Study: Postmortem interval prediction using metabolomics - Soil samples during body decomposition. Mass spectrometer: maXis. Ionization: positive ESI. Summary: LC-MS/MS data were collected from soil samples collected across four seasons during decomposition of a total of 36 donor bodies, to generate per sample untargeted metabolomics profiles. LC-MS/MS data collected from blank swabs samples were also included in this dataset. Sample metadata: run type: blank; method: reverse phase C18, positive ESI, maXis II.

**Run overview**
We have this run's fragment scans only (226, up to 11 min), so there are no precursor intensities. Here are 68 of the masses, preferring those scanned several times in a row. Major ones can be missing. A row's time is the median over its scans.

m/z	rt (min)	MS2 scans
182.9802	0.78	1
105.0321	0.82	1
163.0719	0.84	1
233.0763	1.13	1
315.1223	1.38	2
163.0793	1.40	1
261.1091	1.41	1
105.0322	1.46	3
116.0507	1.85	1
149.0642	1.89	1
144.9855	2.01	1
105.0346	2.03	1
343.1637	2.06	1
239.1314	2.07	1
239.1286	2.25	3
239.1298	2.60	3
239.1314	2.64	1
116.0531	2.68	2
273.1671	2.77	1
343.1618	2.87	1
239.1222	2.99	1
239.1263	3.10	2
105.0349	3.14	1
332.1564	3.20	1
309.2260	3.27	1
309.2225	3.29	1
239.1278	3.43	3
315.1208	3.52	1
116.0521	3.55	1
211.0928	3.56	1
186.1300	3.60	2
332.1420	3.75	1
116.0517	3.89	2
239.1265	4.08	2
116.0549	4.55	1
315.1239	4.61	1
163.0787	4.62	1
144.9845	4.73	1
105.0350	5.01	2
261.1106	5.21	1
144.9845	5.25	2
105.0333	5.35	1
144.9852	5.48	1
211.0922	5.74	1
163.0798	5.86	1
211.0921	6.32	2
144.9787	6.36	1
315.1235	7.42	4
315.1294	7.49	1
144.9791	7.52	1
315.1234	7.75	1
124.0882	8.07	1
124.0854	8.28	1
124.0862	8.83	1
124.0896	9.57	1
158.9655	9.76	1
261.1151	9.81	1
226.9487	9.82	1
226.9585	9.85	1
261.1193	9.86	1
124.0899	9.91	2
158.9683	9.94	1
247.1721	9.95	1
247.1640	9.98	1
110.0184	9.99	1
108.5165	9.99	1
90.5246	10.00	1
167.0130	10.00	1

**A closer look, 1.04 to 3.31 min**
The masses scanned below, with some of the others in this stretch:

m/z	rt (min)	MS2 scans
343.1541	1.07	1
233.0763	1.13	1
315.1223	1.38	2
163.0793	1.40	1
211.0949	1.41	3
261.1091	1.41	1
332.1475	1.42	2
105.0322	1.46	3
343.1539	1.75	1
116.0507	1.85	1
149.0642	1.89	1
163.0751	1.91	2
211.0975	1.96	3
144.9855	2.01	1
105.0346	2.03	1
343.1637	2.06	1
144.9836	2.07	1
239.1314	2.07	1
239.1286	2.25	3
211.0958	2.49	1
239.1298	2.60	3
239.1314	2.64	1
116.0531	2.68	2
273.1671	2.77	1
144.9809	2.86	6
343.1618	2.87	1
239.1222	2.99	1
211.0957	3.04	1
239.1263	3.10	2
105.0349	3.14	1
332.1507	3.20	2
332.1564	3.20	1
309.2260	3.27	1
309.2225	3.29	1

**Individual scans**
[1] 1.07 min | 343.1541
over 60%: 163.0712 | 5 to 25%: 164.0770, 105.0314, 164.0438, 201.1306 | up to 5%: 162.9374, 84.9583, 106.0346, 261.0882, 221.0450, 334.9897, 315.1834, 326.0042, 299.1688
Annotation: Best ion formula, uncertain: C20H23O5+. This scan alone may not settle the call. Some main peaks are unassigned, so the spectrum may be mixed.

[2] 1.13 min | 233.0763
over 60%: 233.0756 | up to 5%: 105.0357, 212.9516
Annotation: The ion is C11H14NaO4+. Another ion of the same compound would help confirm this.

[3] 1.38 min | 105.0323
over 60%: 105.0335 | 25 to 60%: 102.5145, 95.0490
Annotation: The ion is C7H5O+. Possibly formed in the source.

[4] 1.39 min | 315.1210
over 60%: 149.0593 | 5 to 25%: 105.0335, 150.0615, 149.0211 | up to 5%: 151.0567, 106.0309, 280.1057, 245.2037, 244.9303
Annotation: Likely Diethylene glycol dibenzoate, O=C(OCCOCCOC(=O)c1ccccc1)c1ccccc1 (C18H18O5, [M+H]+). This scan alone may not settle the call. Confidence 0.87.
Peak assignments:
- 105.0335: C7H5O+ benzoyl
- 149.0593: C9H9O2+ (*CCOC(=O)c1ccccc1)
Candidates for C18H18O5 [M+H]+, with the chance of each:
- Diethylene glycol dibenzoate, O=C(OCCOCCOC(=O)c1ccccc1)c1ccccc1: 0.87
- something else: 0.13

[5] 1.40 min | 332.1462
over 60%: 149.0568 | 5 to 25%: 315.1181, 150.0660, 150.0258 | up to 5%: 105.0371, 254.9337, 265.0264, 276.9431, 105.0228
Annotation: Best ion formula, uncertain: C18H22NO5+. This scan alone may not settle the call. Some main peaks are unassigned, so the spectrum may be mixed.

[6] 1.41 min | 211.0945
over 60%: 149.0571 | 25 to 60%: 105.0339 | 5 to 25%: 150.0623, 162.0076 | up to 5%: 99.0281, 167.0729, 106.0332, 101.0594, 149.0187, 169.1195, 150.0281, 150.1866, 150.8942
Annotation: The ion is C11H15O4+. This scan alone may not settle the call. Some main peaks are unassigned, so the spectrum may be mixed.

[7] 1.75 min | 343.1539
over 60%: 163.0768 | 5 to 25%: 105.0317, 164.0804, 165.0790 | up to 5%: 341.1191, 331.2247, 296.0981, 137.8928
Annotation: Tentatively Di(propylene glycol) dibenzoate, CC(COCC(C)OC(=O)c1ccccc1)OC(=O)c1ccccc1 (C20H22O5, [M+H]+). Confidence 0.61. Class: Benzene and substituted derivatives.
Peak assignments:
- 105.0317: C7H5O+
- 163.0768: C10H11O2+
Candidates for C20H22O5 [M+H]+, with the chance of each:
- Di(propylene glycol) dibenzoate, CC(COCC(C)OC(=O)c1ccccc1)OC(=O)c1ccccc1: 0.61
- 2-(2-benzoyloxypropoxy)propyl benzoate, CC(COC(=O)c1ccccc1)OCC(C)OC(=O)c1ccccc1: 0.11
- 3-(3-benzoyloxypropoxy)propyl benzoate, O=C(OCCCOCCCOC(=O)c1ccccc1)c1ccccc1: 0.10
- 2-(1-benzoyloxypropan-2-yloxy)propyl benzoate, CC(COC(=O)c1ccccc1)OC(C)COC(=O)c1ccccc1: 0.09
- something else: 0.09

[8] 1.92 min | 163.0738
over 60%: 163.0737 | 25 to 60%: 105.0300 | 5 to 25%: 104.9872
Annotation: The ion is C10H11O2+. This scan alone may not settle the call.

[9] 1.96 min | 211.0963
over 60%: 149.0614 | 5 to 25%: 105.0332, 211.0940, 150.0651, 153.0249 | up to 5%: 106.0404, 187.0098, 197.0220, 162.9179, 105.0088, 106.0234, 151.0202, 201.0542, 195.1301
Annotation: Likely 2-(2-Hydroxyethoxy)ethyl benzoate, O=C(OCCOCCO)c1ccccc1 (C11H14O4, [M+H]+). Confidence 0.76. Class: Benzene and substituted derivatives. This scan alone may not settle the call.
Peak assignments:
- 105.0332: C7H5O+ benzoyl
- 149.0614: C9H9O2+ (*CCOC(=O)c1ccccc1)
- 211.0940: C11H15O4+ (precursor)
Candidates for C11H14O4 [M+H]+, with the chance of each:
- 2-(2-Hydroxyethoxy)ethyl benzoate, O=C(OCCOCCO)c1ccccc1: 0.76
- something else: 0.24

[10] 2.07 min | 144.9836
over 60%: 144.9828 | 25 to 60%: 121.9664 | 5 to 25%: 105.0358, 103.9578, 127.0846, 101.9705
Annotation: Best ion formula, uncertain: C5H2N2NaS+. This scan alone may not settle the call.

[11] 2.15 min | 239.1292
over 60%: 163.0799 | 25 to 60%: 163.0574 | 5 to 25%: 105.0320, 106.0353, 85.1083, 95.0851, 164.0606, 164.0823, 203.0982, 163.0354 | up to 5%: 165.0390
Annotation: The ion is C13H19O4+. This scan alone may not settle the call. Some main peaks are unassigned, so the spectrum may be mixed.

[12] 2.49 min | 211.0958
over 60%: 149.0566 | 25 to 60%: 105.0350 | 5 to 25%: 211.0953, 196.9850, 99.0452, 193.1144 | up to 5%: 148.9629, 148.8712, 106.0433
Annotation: The ion is C11H15O4+. This scan alone may not settle the call. Some main peaks are unassigned, so the spectrum may be mixed.

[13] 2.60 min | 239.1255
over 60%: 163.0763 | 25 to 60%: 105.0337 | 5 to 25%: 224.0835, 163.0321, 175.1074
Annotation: C13H19O4+; most likely C13H18O4 as [M+H]+. No structure assigned. Confidence 0.87. Class: Benzene and substituted derivatives. This scan alone may not settle the call.
Peak assignments:
- 105.0337: C7H5O+
- 163.0763: C10H11O2+
Candidates for C13H18O4 [M+H]+, with the chance of each:
- 1-(2-hydroxypropoxy)propan-2-yl benzoate, CC(O)COCC(C)OC(=O)c1ccccc1: 0.29
- 3-(3-hydroxypropoxy)propyl benzoate, O=C(OCCCOCCCO)c1ccccc1: 0.10
- 2-(2-hydroxypropoxy)propyl benzoate, CC(O)COC(C)COC(=O)c1ccccc1: 0.05
- 1-(1-hydroxypropan-2-yloxy)propan-2-yl benzoate, CC(CO)OCC(C)OC(=O)c1ccccc1: 0.05
- 2-(1-hydroxypropan-2-yloxy)propyl benzoate, CC(CO)OC(C)COC(=O)c1ccccc1: 0.03
- something else: 0.48

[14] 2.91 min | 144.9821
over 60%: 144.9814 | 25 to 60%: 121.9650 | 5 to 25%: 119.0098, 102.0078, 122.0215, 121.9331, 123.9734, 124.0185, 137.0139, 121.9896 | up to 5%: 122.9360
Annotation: Best ion formula, uncertain: C5H2N2NaS+. This scan alone may not settle the call.

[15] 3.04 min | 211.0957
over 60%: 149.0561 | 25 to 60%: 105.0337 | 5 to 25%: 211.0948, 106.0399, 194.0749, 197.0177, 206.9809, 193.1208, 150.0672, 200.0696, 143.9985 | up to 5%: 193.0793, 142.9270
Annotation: The ion is C11H15O4+. This scan alone may not settle the call. Some main peaks are unassigned, so the spectrum may be mixed.

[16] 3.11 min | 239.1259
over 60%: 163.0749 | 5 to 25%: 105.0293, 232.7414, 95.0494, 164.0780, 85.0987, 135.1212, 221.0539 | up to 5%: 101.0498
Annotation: C13H19O4+; most likely C13H18O4 as [M+H]+. No structure assigned. Confidence 0.88. Class: Benzene and substituted derivatives. This scan alone may not settle the call.
Peak assignments:
- 95.0494: C6H7O+
- 163.0749: C10H11O2+

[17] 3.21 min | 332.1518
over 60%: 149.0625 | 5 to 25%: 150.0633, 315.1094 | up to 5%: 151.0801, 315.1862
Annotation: Best ion formula, uncertain: C18H22NO5+. This scan alone may not settle the call. Some main peaks are unassigned, so the spectrum may be mixed.

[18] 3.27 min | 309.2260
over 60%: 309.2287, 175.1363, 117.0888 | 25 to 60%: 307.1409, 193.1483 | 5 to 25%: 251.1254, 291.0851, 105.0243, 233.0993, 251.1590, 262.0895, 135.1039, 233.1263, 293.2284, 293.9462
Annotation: Best ion formula, uncertain: C15H33O6+. This scan alone may not settle the call. Some main peaks are unassigned, so the spectrum may be mixed.

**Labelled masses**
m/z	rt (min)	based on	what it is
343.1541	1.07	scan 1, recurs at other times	tentatively C20H23O5+ (the spectrum may be mixed) (perhaps background, or a peak's tail)
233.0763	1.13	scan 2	probably C11H14NaO4+
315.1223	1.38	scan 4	likely Diethylene glycol dibenzoate, C18H18O5 [M+H]+, usually a lab contaminant
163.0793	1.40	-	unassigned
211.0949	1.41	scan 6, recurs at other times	probably C11H15O4+ (the spectrum may be mixed) (perhaps background, or a peak's tail)
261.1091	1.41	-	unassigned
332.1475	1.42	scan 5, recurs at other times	tentatively C18H22NO5+ (the spectrum may be mixed) (perhaps background, or a peak's tail)
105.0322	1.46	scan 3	probably C7H5O+
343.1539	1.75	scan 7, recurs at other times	tentatively Di(propylene glycol) dibenzoate, C20H22O5 [M+H]+, usually a lab contaminant (perhaps background, or a peak's tail)
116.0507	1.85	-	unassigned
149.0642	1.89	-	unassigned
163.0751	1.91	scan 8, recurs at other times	probably C10H11O2+ (perhaps background, or a peak's tail)
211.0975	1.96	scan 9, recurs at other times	likely 2-(2-Hydroxyethoxy)ethyl benzoate, C11H14O4 [M+H]+, usually a lab contaminant (perhaps background, or a peak's tail)
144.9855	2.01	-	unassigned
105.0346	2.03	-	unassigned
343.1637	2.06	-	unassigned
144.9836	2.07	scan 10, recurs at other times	tentatively C5H2N2NaS+ (perhaps background, or a peak's tail)
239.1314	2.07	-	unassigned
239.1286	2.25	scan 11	probably C13H19O4+ (the spectrum may be mixed)
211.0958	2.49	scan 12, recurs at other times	probably C11H15O4+ (the spectrum may be mixed) (perhaps background, or a peak's tail)
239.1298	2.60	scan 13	probably C13H18O4 [M+H]+
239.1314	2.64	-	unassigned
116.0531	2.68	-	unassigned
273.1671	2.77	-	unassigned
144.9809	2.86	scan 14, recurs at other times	tentatively C5H2N2NaS+ (perhaps background, or a peak's tail)
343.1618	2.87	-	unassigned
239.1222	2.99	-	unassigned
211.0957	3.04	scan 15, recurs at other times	probably C11H15O4+ (the spectrum may be mixed) (perhaps background, or a peak's tail)
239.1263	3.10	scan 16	probably C13H18O4 [M+H]+
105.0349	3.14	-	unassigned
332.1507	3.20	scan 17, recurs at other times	tentatively C18H22NO5+ (the spectrum may be mixed) (perhaps background, or a peak's tail)
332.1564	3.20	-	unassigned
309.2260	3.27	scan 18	tentatively C15H33O6+ (the spectrum may be mixed)
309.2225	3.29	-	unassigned